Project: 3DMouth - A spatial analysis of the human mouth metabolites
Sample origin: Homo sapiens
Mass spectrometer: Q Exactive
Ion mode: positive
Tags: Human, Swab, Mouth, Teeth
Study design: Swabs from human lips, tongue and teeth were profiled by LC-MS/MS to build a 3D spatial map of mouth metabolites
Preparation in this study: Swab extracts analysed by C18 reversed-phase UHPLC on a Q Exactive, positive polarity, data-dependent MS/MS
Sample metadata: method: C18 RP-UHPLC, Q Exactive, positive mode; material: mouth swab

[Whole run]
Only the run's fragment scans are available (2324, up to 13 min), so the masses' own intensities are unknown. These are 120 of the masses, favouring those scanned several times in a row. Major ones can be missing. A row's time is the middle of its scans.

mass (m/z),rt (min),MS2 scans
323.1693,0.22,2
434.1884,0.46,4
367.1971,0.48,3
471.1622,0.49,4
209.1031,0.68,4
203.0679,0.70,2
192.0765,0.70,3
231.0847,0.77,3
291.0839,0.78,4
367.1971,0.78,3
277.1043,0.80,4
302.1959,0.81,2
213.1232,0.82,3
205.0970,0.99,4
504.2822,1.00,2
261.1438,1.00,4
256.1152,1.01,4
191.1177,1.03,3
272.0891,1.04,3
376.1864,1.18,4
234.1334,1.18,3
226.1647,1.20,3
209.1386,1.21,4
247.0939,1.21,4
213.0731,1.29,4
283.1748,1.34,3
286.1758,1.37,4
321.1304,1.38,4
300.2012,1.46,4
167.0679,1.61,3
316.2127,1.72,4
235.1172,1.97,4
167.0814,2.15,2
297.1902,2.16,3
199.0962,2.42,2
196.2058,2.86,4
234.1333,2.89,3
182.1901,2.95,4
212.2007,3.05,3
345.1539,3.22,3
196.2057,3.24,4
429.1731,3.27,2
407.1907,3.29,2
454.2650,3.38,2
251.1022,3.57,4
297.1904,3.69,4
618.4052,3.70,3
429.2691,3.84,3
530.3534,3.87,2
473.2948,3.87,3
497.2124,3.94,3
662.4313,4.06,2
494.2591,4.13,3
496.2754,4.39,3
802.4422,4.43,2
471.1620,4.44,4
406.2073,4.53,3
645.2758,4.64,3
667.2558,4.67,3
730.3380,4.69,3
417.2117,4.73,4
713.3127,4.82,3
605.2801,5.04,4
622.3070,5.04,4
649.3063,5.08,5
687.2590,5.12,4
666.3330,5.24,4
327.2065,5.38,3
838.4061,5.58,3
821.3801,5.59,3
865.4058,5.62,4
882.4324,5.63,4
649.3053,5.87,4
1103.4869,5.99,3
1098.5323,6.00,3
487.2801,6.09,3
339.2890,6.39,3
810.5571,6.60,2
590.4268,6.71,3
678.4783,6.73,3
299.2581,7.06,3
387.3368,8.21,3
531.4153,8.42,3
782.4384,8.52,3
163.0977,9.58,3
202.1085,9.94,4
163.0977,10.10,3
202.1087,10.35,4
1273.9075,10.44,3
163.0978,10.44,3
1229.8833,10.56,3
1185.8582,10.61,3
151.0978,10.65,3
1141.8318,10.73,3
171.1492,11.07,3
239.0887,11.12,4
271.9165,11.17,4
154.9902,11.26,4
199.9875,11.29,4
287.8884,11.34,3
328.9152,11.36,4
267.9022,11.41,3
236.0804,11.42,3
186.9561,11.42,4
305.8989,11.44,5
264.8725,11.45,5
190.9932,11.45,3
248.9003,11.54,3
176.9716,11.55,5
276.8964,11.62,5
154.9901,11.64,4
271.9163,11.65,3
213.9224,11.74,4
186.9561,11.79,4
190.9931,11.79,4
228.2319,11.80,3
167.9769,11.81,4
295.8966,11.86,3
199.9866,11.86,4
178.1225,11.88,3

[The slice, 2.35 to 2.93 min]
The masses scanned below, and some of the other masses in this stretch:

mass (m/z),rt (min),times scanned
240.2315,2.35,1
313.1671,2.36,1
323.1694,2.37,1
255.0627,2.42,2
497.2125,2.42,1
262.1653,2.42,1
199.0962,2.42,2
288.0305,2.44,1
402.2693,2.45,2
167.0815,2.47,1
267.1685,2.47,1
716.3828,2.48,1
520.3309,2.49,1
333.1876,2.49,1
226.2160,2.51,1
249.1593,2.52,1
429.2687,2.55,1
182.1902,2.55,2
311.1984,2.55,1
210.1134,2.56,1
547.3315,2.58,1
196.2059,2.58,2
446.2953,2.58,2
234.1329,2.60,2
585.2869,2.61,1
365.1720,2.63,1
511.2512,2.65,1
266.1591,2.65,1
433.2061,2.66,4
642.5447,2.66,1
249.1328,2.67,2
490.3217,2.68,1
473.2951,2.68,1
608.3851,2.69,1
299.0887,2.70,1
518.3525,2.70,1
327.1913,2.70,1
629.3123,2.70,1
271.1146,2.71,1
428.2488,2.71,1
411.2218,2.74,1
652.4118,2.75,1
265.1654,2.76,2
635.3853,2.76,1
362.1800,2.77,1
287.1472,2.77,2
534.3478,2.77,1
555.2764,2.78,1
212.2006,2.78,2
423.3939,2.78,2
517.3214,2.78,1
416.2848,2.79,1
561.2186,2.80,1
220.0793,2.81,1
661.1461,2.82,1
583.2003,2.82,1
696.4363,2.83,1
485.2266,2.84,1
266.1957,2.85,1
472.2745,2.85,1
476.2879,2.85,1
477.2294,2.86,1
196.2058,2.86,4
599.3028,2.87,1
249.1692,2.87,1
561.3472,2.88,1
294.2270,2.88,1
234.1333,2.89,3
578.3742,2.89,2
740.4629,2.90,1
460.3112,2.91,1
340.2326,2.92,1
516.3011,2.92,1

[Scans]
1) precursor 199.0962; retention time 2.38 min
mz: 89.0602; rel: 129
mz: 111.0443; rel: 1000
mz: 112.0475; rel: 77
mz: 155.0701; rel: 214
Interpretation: Best ion formula, uncertain: C10H15O4+.
Peaks:
  m/z 111.0443 C6H7O2+ (loss of C4H8O2)
  m/z 89.0602 C4H9O2+

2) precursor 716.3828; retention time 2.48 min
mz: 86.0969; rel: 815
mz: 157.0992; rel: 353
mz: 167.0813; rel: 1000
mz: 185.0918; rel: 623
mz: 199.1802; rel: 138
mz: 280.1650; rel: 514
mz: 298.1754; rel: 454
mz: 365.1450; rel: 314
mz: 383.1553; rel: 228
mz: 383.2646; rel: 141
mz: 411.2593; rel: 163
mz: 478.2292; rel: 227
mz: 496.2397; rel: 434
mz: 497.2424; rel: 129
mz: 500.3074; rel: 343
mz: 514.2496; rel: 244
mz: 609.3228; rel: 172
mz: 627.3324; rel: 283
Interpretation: C31H54N7O12+; most likely C31H53N7O12 as [M+H]+. No structure assigned. Likely class: Polypeptides.
Peaks:
  m/z 199.1802 C11H23N2O+
  m/z 185.0918 C8H13N2O3+
  m/z 167.0813 C8H11N2O2+
  m/z 86.0969 C5H12N+

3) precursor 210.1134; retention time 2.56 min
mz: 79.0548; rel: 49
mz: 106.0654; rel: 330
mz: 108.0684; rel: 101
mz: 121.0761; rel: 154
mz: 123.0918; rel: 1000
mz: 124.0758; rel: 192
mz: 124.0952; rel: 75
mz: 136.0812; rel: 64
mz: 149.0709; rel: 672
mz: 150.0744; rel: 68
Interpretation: Low-mass fragments fit 124.0758 C7H10NO+, 106.0654 C7H8N+. Formula: undetermined. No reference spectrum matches.

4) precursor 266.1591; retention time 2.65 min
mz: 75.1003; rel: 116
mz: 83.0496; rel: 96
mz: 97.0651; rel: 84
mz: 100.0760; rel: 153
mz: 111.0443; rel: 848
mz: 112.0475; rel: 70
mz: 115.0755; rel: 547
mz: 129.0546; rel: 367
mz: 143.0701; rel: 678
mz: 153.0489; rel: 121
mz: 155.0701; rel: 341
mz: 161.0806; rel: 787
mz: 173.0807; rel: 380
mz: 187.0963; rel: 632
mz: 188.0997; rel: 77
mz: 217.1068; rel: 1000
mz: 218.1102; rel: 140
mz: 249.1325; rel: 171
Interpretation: The ion is C11H24NO6+.
Peaks:
  m/z 217.1068 C10H17O5+
  m/z 187.0963 C9H15O4+
  m/z 173.0807 C8H13O4+
  m/z 161.0806 C7H13O4+
  m/z 143.0701 C7H11O3+
  m/z 129.0546 C6H9O3+
  m/z 115.0755 C6H11O2+
  m/z 111.0443 C6H7O2+
  m/z 97.0651 C6H9O+
  m/z 83.0496 C5H7O+

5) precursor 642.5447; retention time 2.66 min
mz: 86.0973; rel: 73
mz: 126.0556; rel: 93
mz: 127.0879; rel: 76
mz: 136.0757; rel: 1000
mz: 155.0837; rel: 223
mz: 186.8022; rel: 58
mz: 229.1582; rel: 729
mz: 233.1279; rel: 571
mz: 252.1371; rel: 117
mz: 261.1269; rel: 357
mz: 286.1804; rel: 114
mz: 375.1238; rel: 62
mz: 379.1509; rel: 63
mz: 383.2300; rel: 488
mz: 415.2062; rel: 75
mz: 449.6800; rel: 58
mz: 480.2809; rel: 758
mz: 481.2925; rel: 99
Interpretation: Low-mass fragments fit 136.0757 C8H10NO+, 126.0556 C6H8NO2+. Commonly read as 136.0757 (tyrosine immonium), though other structures fit. Formula: undetermined. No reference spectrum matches.

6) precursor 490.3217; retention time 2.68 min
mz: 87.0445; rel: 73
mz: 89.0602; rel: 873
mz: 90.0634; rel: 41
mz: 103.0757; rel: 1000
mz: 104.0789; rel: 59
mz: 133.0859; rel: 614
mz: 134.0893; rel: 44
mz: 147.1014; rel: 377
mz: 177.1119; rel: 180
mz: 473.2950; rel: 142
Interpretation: Likely COCCOCCOCCOCCOCCOCCOCCOCCOCCOCCO (C21H44O11, [M+NH4]+). Likely class: Organooxygen compounds.
Candidates for C21H44O11 [M+NH4]+, with the chance of each:
  COCCOCCOCCOCCOCCOCCOCCOCCOCCOCCO 75%
  not listed 25%
Peaks:
  m/z 473.2950 C21H45O11+ (loss of NH3)
  m/z 177.1119 C8H17O4+
  m/z 147.1014 C7H15O3+ (piece *CCOCCOCCOC)
  m/z 133.0859 C6H13O3+
  m/z 103.0757 C5H11O2+ (piece *CCOCCOC)
  m/z 89.0602 C4H9O2+
  m/z 87.0445 C4H7O2+

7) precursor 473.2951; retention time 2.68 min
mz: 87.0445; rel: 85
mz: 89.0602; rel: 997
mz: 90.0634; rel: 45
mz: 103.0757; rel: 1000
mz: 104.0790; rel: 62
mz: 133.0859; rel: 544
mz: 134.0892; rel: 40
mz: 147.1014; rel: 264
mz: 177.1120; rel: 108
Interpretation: Comes out with scan 6, and the two masses fit one molecule, C21H44O11, as [M+NH4]+ there and [M+H]+ here. That would make the ion C21H45O11+.
Peaks:
  m/z 177.1120 C8H17O4+
  m/z 147.1014 C7H15O3+
  m/z 133.0859 C6H13O3+
  m/z 103.0757 C5H11O2+
  m/z 89.0602 C4H9O2+
  m/z 87.0445 C4H7O2+

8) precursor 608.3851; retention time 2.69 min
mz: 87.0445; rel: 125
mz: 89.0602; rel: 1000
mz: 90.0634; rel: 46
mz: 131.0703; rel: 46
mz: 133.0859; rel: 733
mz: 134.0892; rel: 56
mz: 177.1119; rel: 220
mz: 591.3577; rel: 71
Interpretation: Putatively HO-PEG13-OH (C26H54O14, [M+NH4]+): OCCOCCOCCOCCOCCOCCOCCOCCOCCOCCOCCOCCOCCO.
Peaks:
  m/z 177.1119 C8H17O4+ (piece *CCOCCOCCOCCO)
  m/z 133.0859 C6H13O3+ (piece *CCOCCOCCO)
  m/z 89.0602 C4H9O2+ (piece *CCOCCO)
  m/z 87.0445 C4H7O2+

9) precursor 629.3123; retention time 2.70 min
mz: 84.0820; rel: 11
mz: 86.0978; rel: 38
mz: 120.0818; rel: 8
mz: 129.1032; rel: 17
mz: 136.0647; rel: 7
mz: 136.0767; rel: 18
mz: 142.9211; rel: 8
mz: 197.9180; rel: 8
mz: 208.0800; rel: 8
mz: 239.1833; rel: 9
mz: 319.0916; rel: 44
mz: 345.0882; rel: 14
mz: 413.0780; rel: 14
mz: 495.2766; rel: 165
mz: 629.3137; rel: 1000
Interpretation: Comes out with scan 8, and the two masses fit one molecule, C26H54O14, as [M+NH4]+ there and [M+K]+ here. From this scan alone: Low-mass fragments fit 136.0767 C8H10NO+, 129.1032 C6H13N2O+. Formula: undetermined. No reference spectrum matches.

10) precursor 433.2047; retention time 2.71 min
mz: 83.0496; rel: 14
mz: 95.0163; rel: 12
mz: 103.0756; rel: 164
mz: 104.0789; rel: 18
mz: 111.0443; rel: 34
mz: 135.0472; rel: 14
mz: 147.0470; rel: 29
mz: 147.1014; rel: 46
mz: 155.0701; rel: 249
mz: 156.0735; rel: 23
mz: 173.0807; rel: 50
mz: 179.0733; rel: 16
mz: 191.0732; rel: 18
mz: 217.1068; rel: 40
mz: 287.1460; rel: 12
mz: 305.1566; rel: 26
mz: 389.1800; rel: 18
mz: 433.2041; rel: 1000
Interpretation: C18H34NaO10+; most likely C18H34O10 as [M+Na]+. No structure assigned. This ion alone may not settle the call.
Peaks:
  m/z 433.2041 C18H34NaO10+ precursor
  m/z 305.1566 C12H26NaO7+
  m/z 287.1460 C12H24NaO6+
  m/z 217.1068 C10H17O5+
  m/z 173.0807 C8H13O4+
  m/z 147.1014 C7H15O3+
  m/z 111.0443 C6H7O2+
  m/z 103.0756 C5H11O2+
  m/z 83.0496 C5H7O+

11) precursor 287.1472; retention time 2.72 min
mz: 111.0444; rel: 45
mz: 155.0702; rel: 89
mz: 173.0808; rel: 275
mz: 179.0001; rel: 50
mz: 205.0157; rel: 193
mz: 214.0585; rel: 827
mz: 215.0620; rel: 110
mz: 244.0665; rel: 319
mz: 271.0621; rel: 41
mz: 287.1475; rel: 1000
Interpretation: Best ion formula, uncertain: C13H20N4NaO2+. This ion alone may not settle the call.
Peaks:
  m/z 287.1475 C13H20N4NaO2+ precursor
  m/z 214.0585 C9H9N3NaO2+ (loss of C4H11N)
  m/z 173.0808 C7H10N4Na+
  m/z 111.0444 C6H7O2+

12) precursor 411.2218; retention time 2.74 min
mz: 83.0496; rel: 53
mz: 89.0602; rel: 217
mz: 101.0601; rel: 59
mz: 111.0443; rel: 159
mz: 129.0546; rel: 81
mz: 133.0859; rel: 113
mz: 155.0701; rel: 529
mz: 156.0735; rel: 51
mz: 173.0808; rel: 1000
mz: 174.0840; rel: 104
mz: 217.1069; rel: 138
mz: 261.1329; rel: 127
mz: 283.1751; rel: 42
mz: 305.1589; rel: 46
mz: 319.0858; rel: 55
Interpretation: Tentatively O=C(O)CCCCC(=O)OCCOCCOCCOCCOCCOCCO or a related isomer (C18H34O10, [M+H]+).
Candidates for C18H34O10 [M+H]+, with the chance of each:
  O=C(O)CCCCC(=O)OCCOCCOCCOCCOCCOCCO 37%
  bis[2-[2-(2-hydroxyethoxy)ethoxy]ethyl] hexanedioate, O=C(CCCCC(=O)OCCOCCOCCO)OCCOCCOCCO 14%
  not listed 49%
Peaks:
  m/z 305.1589 C14H25O7+
  m/z 283.1751 C12H27O7+
  m/z 261.1329 C12H21O6+
  m/z 217.1069 C10H17O5+
  m/z 173.0808 C8H13O4+
  m/z 133.0859 C6H13O3+
  m/z 129.0546 C6H9O3+
  m/z 111.0443 C6H7O2+
  m/z 101.0601 C5H9O2+
  m/z 89.0602 C4H9O2+
  m/z 83.0496 C5H7O+

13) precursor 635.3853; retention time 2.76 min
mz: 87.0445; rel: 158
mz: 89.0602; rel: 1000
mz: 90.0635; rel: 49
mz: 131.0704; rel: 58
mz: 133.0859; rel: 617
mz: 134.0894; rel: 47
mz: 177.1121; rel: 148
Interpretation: Likely HO-PEG14-OH, OCCOCCOCCOCCOCCOCCOCCOCCOCCOCCOCCOCCOCCOCCO (C28H58O15, [M+H]+). Likely class: Organooxygen compounds.
Candidates for C28H58O15 [M+H]+, with the chance of each:
  HO-PEG14-OH, OCCOCCOCCOCCOCCOCCOCCOCCOCCOCCOCCOCCOCCOCCO 83%
  not listed 17%
Peaks:
  m/z 177.1121 C8H17O4+ (piece *CCOCCOCCOCCO)
  m/z 133.0859 C6H13O3+ (piece *CCOCCOCCO)
  m/z 131.0704 C6H11O3+
  m/z 89.0602 C4H9O2+ (piece *CCOCCO)
  m/z 87.0445 C4H7O2+

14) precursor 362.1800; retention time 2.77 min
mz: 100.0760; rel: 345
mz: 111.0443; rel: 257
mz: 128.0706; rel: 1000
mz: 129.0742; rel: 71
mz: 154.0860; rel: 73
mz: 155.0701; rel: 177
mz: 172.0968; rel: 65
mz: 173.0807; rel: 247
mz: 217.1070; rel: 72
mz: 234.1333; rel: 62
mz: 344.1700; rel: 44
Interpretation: The ion is C16H28NO8+. Likely class: Carboxylic acids and derivatives.
Peaks:
  m/z 344.1700 C16H26NO7+ (loss of H2O)
  m/z 234.1333 C10H20NO5+
  m/z 217.1070 C10H17O5+
  m/z 173.0807 C8H13O4+
  m/z 172.0968 C8H14NO3+
  m/z 154.0860 C8H12NO2+
  m/z 128.0706 C6H10NO2+
  m/z 111.0443 C6H7O2+
  m/z 100.0760 C5H10NO+

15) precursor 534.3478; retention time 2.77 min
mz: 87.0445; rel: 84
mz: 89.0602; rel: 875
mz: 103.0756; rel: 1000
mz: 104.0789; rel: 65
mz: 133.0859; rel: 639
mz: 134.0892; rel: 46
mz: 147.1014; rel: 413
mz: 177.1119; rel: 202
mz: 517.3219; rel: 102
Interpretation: Likely COCCOCCOCCOCCOCCOCCOCCOCCOCCOCCOCCO (C23H48O12, [M+NH4]+). Likely class: Organooxygen compounds.
Candidates for C23H48O12 [M+NH4]+, with the chance of each:
  COCCOCCOCCOCCOCCOCCOCCOCCOCCOCCOCCO 77%
  not listed 23%
Peaks:
  m/z 517.3219 C23H49O12+ (loss of NH3)
  m/z 177.1119 C8H17O4+
  m/z 147.1014 C7H15O3+ (piece *CCOCCOCCOC)
  m/z 133.0859 C6H13O3+
  m/z 103.0756 C5H11O2+ (piece *CCOCCOC)
  m/z 89.0602 C4H9O2+
  m/z 87.0445 C4H7O2+

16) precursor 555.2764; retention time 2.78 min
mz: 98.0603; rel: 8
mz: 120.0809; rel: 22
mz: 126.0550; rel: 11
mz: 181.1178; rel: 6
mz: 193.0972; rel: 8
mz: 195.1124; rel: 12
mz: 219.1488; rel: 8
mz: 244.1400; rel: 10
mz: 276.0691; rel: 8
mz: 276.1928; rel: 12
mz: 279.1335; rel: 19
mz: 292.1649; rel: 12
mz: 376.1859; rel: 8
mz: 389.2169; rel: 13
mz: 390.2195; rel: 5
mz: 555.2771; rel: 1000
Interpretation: Elutes with scan 15, and the two masses fit one molecule, C23H48O12, as [M+NH4]+ there and [M+K]+ here. From this scan alone: Low-mass fragments fit 126.0550 C6H8NO2+, 120.0809 C8H10N+, 98.0603 C5H8NO+. Commonly read as 120.0809 (phenylalanine immonium), though other structures fit. Formula: undetermined. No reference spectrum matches.

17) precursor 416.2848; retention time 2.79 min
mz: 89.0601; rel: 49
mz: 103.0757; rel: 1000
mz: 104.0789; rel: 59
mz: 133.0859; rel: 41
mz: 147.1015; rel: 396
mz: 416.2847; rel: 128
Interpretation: Likely COCCOCCOCCOCCOCCOCCOCCOCCOC (C18H38O9, [M+NH4]+). Likely class: Organooxygen compounds.
Candidates for C18H38O9 [M+NH4]+, with the chance of each:
  COCCOCCOCCOCCOCCOCCOCCOCCOC 79%
  not listed 21%
Peaks:
  m/z 416.2847 C18H42NO9+ precursor
  m/z 147.1015 C7H15O3+ (piece *CCOCCOCCOC)
  m/z 133.0859 C6H13O3+ (piece *COCCOCCOC)
  m/z 103.0757 C5H11O2+ (piece *CCOCCOC)
  m/z 89.0601 C4H9O2+ (piece *COCCOC)

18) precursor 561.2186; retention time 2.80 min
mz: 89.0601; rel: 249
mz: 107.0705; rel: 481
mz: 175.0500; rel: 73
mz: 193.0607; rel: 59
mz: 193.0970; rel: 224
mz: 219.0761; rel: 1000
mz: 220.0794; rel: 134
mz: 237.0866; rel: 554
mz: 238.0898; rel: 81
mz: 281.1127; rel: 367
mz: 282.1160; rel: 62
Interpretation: Low-mass fragments fit 107.0705 C4H11O3+, 89.0601 C4H9O2+. Commonly read as 89.0601 (polyethylene glycol unit), though other structures fit. Formula: undetermined. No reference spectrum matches.

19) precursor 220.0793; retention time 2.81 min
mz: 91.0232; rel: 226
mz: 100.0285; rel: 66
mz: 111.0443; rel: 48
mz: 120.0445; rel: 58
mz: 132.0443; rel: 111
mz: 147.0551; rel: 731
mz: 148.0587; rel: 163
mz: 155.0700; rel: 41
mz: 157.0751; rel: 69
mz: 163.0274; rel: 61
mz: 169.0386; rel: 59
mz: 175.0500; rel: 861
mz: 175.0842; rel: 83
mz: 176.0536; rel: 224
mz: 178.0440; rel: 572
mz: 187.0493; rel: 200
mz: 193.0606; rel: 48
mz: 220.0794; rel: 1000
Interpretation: The ion is C11H11N2O3+. What was isolated is the M+1 isotope of that ion.

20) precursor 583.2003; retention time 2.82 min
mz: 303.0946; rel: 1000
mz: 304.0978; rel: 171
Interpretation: Formula candidates: C21H36N4O13P+, score 0.13. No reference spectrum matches.

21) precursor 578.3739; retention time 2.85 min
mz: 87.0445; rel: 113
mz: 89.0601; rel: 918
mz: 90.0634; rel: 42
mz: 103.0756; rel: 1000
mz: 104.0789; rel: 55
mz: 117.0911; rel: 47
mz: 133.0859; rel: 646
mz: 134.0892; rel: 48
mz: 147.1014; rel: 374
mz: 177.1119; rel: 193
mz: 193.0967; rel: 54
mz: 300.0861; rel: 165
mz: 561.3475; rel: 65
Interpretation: Likely COCCOCCOCCOCCOCCOCCOCCOCCOCCOCCOCCOCCO (C25H52O13, [M+NH4]+). Likely class: Organooxygen compounds.
Candidates for C25H52O13 [M+NH4]+, with the chance of each:
  COCCOCCOCCOCCOCCOCCOCCOCCOCCOCCOCCOCCO 70%
  not listed 30%
Peaks:
  m/z 561.3475 C25H53O13+ (loss of NH3)
  m/z 177.1119 C8H17O4+
  m/z 147.1014 C7H15O3+ (piece *CCOCCOCCOC)
  m/z 133.0859 C6H13O3+
  m/z 117.0911 C6H13O2+
  m/z 103.0756 C5H11O2+ (piece *CCOCCOC)
  m/z 89.0601 C4H9O2+
  m/z 87.0445 C4H7O2+

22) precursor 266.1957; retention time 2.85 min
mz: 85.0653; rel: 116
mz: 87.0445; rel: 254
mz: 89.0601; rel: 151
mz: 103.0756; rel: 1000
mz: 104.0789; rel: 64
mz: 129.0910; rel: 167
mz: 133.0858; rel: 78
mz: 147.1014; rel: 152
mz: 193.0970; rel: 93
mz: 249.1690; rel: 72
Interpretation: Best ion formula, uncertain: C12H28NO5+.
Candidates for C12H24O5 [M+NH4]+, with the chance of each:
  3-[2-[2-[2-(2-methoxyethoxy)ethoxy]ethoxy]ethoxy]prop-1-ene, C=CCOCCOCCOCCOCCOC 28%
  not listed 72%
Peaks:
  m/z 249.1690 C12H25O5+ (loss of NH3)
  m/z 147.1014 C7H15O3+
  m/z 133.0858 C6H13O3+
  m/z 129.0910 C7H13O2+
  m/z 103.0756 C5H11O2+
  m/z 89.0601 C4H9O2+
  m/z 87.0445 C4H7O2+
  m/z 85.0653 C5H9O+

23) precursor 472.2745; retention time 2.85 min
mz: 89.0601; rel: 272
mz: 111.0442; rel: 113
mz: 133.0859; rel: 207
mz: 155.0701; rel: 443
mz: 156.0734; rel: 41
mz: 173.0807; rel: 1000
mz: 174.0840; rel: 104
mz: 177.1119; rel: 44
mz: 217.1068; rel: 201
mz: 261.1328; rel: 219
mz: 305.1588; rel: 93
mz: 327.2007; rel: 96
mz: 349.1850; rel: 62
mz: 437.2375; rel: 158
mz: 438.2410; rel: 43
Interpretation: Tentatively O=C(O)CCCCC(=O)OCCOCCOCCOCCOCCOCCOCCO or a related isomer (C20H38O11, [M+NH4]+).
Candidates for C20H38O11 [M+NH4]+, with the chance of each:
  O=C(O)CCCCC(=O)OCCOCCOCCOCCOCCOCCOCCO 42%
  not listed 58%
Peaks:
  m/z 437.2375 C20H37O10+ (loss of H2O + NH3)
  m/z 327.2007 C14H31O8+
  m/z 217.1068 C10H17O5+
  m/z 177.1119 C8H17O4+
  m/z 173.0807 C8H13O4+
  m/z 133.0859 C6H13O3+
  m/z 111.0442 C6H7O2+
  m/z 89.0601 C4H9O2+

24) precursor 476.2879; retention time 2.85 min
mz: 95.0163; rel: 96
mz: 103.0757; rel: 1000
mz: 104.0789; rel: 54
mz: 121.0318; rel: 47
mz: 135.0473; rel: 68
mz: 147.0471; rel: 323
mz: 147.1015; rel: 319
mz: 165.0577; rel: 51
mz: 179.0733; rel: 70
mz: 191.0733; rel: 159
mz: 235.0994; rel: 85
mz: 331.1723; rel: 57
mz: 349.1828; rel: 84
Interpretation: Best ion formula, uncertain: C20H46NO9S+.
Peaks:
  m/z 165.0577 C6H13O3S+
  m/z 147.1015 C7H15O3+
  m/z 147.0471 C6H11O2S+
  m/z 135.0473 C5H11O2S+
  m/z 121.0318 C4H9O2S+
  m/z 103.0757 C5H11O2+
  m/z 95.0163 C2H7O2S+

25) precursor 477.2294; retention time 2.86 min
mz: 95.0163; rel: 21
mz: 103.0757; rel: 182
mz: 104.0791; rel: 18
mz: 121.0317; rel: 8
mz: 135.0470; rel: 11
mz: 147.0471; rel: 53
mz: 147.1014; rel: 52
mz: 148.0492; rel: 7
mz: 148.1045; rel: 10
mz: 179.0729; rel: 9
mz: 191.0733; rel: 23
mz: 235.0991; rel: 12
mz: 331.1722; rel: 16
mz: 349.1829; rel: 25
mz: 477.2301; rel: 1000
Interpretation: Elutes with scan 23, and together they fit one molecule, C20H38O11, as [M+NH4]+ there and [M+Na]+ here. Tentatively O=C(O)CCCCC(=O)OCCOCCOCCOCCOCCOCCOCCO or a related isomer (C20H38O11, [M+Na]+). This ion alone may not settle the call.
Peaks:
  m/z 477.2301 C20H38NaO11+ precursor
  m/z 349.1829 C14H30NaO8+
  m/z 331.1722 C14H28NaO7+
  m/z 147.1014 C7H15O3+
  m/z 103.0757 C5H11O2+

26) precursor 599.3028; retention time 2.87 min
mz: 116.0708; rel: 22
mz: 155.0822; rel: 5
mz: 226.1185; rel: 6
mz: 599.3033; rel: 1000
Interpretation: Comes out with scan 21, and together they fit one molecule, C25H52O13, as [M+NH4]+ there and [M+K]+ here. So this ion is probably C25H52KO13+.

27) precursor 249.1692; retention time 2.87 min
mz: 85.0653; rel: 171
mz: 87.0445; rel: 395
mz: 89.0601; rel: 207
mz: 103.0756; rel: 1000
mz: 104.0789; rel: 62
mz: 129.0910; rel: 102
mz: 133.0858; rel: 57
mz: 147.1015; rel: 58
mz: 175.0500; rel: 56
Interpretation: C12H25O5+; most likely C12H24O5 as [M+H]+. No structure assigned.
Peaks:
  m/z 147.1015 C7H15O3+
  m/z 133.0858 C6H13O3+
  m/z 129.0910 C7H13O2+
  m/z 103.0756 C5H11O2+
  m/z 89.0601 C4H9O2+
  m/z 87.0445 C4H7O2+
  m/z 85.0653 C5H9O+

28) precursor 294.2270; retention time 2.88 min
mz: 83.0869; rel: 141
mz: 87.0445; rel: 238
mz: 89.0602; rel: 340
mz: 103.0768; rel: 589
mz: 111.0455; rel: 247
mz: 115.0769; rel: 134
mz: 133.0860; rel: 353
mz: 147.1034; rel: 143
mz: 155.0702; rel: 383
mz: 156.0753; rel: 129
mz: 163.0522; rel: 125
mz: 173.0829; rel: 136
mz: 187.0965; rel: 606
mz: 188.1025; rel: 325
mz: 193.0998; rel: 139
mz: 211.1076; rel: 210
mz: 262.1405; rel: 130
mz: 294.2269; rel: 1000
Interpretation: Best ion formula, uncertain: C14H32NO5+. A better scan would help confirm this.

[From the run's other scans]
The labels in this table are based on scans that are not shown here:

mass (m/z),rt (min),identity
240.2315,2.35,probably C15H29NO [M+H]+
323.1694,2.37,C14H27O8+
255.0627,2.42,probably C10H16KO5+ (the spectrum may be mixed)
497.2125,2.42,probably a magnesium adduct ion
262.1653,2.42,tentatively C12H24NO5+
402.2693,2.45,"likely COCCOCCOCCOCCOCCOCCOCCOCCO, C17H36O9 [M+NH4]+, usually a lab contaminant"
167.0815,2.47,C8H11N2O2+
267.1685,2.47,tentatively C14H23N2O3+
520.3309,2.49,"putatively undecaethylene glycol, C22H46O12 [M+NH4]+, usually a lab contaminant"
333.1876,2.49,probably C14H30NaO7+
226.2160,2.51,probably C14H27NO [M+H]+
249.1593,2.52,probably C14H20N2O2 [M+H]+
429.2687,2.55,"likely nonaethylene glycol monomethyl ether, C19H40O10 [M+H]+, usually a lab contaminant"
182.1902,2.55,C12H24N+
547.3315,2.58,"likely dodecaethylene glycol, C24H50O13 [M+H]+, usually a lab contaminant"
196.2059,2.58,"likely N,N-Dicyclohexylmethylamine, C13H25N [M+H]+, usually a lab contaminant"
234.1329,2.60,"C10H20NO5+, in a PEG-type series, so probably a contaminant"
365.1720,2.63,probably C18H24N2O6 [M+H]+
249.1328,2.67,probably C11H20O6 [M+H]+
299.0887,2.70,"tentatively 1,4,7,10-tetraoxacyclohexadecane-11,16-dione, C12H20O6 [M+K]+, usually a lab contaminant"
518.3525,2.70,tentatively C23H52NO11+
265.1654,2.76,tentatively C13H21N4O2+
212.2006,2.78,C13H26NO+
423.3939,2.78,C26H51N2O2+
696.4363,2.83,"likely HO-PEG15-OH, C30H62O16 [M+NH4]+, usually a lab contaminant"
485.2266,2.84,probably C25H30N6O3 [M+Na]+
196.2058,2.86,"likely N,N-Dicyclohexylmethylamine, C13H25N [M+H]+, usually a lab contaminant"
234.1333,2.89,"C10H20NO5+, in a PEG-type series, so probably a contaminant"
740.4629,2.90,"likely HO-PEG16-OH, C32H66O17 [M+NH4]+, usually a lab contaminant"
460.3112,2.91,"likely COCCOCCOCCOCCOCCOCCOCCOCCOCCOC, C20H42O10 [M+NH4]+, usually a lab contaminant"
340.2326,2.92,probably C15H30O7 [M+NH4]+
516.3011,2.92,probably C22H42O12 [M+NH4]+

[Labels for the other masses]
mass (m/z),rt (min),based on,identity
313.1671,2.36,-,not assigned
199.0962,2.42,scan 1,tentatively C10H15O4+
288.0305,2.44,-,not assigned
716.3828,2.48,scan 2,probably C31H53N7O12 [M+H]+
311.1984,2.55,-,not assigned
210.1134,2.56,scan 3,not assigned
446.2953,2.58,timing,"probably [M+NH4]+ of the molecule that gives 429.2687 (likely nonaethylene glycol monomethyl ether), usually a lab contaminant"
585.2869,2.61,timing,"probably [M+K]+ of the molecule that gives 547.3315 (likely dodecaethylene glycol), usually a lab contaminant"
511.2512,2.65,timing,"probably [M+K]+ of the molecule that gives 490.3217 (likely COCCOCCOCCOCCOCCOCCOCCOCCOCCOCCO), usually a lab contaminant"
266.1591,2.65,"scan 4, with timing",probably [M+NH4]+ of the molecule that gives 249.1328 (C11H20O6)
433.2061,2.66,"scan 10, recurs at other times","probably C18H34O10 [M+Na]+ (perhaps background, or a peak's tail)"
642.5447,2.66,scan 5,not assigned
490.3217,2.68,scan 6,"likely COCCOCCOCCOCCOCCOCCOCCOCCOCCOCCO, C21H44O11 [M+NH4]+, usually a lab contaminant"
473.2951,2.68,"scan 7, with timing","probably [M+H]+ of the molecule that gives 490.3217 (likely COCCOCCOCCOCCOCCOCCOCCOCCOCCOCCO), usually a lab contaminant"
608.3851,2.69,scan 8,"putatively HO-PEG13-OH, C26H54O14 [M+NH4]+, usually a lab contaminant"
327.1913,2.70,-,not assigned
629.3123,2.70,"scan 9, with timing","probably [M+K]+ of the molecule that gives 608.3851 (putatively HO-PEG13-OH), usually a lab contaminant"
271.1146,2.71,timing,probably [M+Na]+ of the molecule that gives 249.1328 (C11H20O6)
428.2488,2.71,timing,"probably [M+NH4]+ of the molecule that gives 411.2218 (tentatively O=C(O)CCCCC(=O)OCCOCCOCCOCCOCCOCCO or an isomer), usually a lab contaminant"
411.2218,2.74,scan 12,"tentatively O=C(O)CCCCC(=O)OCCOCCOCCOCCOCCOCCO or an isomer, C18H34O10 [M+H]+, usually a lab contaminant"
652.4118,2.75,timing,"probably [M+NH4]+ of the molecule that gives 635.3853 (likely HO-PEG14-OH), usually a lab contaminant"
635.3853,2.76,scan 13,"likely HO-PEG14-OH, C28H58O15 [M+H]+, usually a lab contaminant"
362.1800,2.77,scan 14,C16H28NO8+
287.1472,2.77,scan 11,tentatively C13H20N4NaO2+
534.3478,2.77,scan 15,"likely COCCOCCOCCOCCOCCOCCOCCOCCOCCOCCOCCO, C23H48O12 [M+NH4]+, usually a lab contaminant"
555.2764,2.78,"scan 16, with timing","probably [M+K]+ of the molecule that gives 534.3478 (likely COCCOCCOCCOCCOCCOCCOCCOCCOCCOCCOCCO), usually a lab contaminant"
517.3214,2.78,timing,"probably [M+H]+ of the molecule that gives 534.3478 (likely COCCOCCOCCOCCOCCOCCOCCOCCOCCOCCOCCO), usually a lab contaminant"
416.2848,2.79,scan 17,"likely COCCOCCOCCOCCOCCOCCOCCOCCOC, C18H38O9 [M+NH4]+, usually a lab contaminant"
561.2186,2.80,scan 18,not assigned
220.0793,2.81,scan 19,perhaps an isotope peak of C11H11N2O3+
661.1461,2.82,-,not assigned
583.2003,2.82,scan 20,not assigned
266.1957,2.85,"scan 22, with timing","probably [M+NH4]+ of the molecule that gives 249.1692 (C12H24O5), in a PEG-type series, so probably a contaminant"
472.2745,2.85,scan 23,"tentatively O=C(O)CCCCC(=O)OCCOCCOCCOCCOCCOCCOCCO or an isomer, C20H38O11 [M+NH4]+, usually a lab contaminant"
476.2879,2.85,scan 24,tentatively C20H46NO9S+
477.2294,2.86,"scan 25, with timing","probably [M+Na]+ of the molecule that gives 472.2745 (tentatively O=C(O)CCCCC(=O)OCCOCCOCCOCCOCCOCCOCCO or an isomer), usually a lab contaminant"
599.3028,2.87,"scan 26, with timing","probably [M+K]+ of the molecule that gives 578.3742 (likely COCCOCCOCCOCCOCCOCCOCCOCCOCCOCCOCCOCCO), usually a lab contaminant"
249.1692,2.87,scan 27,"probably C12H24O5 [M+H]+, in a PEG-type series, so probably a contaminant"
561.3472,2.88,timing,"probably [M+H]+ of the molecule that gives 578.3742 (likely COCCOCCOCCOCCOCCOCCOCCOCCOCCOCCOCCOCCO), usually a lab contaminant"
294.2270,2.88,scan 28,tentatively C14H32NO5+
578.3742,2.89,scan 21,"likely COCCOCCOCCOCCOCCOCCOCCOCCOCCOCCOCCOCCO, C25H52O13 [M+NH4]+, usually a lab contaminant"

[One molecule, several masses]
- At 2.55 min, 2 masses probably come from one molecule, likely nonaethylene glycol monomethyl ether (C19H40O10), usually a lab contaminant: 429.2687 [M+H]+ and 446.2953 [M+NH4]+.
- At 2.58 min, 2 masses probably come from one molecule, likely dodecaethylene glycol (C24H50O13), usually a lab contaminant: 547.3315 [M+H]+ and 585.2869 [M+K]+.
- At 2.67 min, 3 masses probably come from one molecule, C11H20O6: 249.1328 [M+H]+, 271.1146 [M+Na]+ and 266.1591 [M+NH4]+.
- At 2.68 min, 3 masses probably come from one molecule, likely COCCOCCOCCOCCOCCOCCOCCOCCOCCOCCO (C21H44O11), usually a lab contaminant: 490.3217 [M+NH4]+, 473.2951 [M+H]+ and 511.2512 [M+K]+.
- At 2.69 min, 2 masses probably come from one molecule, putatively HO-PEG13-OH (C26H54O14), usually a lab contaminant: 608.3851 [M+NH4]+ and 629.3123 [M+K]+.
- At 2.74 min, 2 masses probably come from one molecule, tentatively O=C(O)CCCCC(=O)OCCOCCOCCOCCOCCOCCO or an isomer (C18H34O10), usually a lab contaminant: 411.2218 [M+H]+ and 428.2488 [M+NH4]+.
- At 2.76 min, 2 masses probably come from one molecule, likely HO-PEG14-OH (C28H58O15), usually a lab contaminant: 635.3853 [M+H]+ and 652.4118 [M+NH4]+.
- At 2.77 min, 3 masses probably come from one molecule, likely COCCOCCOCCOCCOCCOCCOCCOCCOCCOCCOCCO (C23H48O12), usually a lab contaminant: 534.3478 [M+NH4]+, 517.3214 [M+H]+ and 555.2764 [M+K]+.
- At 2.85 min, 2 masses probably come from one molecule, tentatively O=C(O)CCCCC(=O)OCCOCCOCCOCCOCCOCCOCCO or an isomer (C20H38O11), usually a lab contaminant: 472.2745 [M+NH4]+ and 477.2294 [M+Na]+.
- At 2.87 min, 2 masses probably come from one molecule, C12H24O5, in a PEG-type series, so probably a contaminant: 249.1692 [M+H]+ and 266.1957 [M+NH4]+.
- At 2.89 min, 3 masses probably come from one molecule, likely COCCOCCOCCOCCOCCOCCOCCOCCOCCOCCOCCOCCO (C25H52O13), usually a lab contaminant: 578.3742 [M+NH4]+, 561.3472 [M+H]+ and 599.3028 [M+K]+.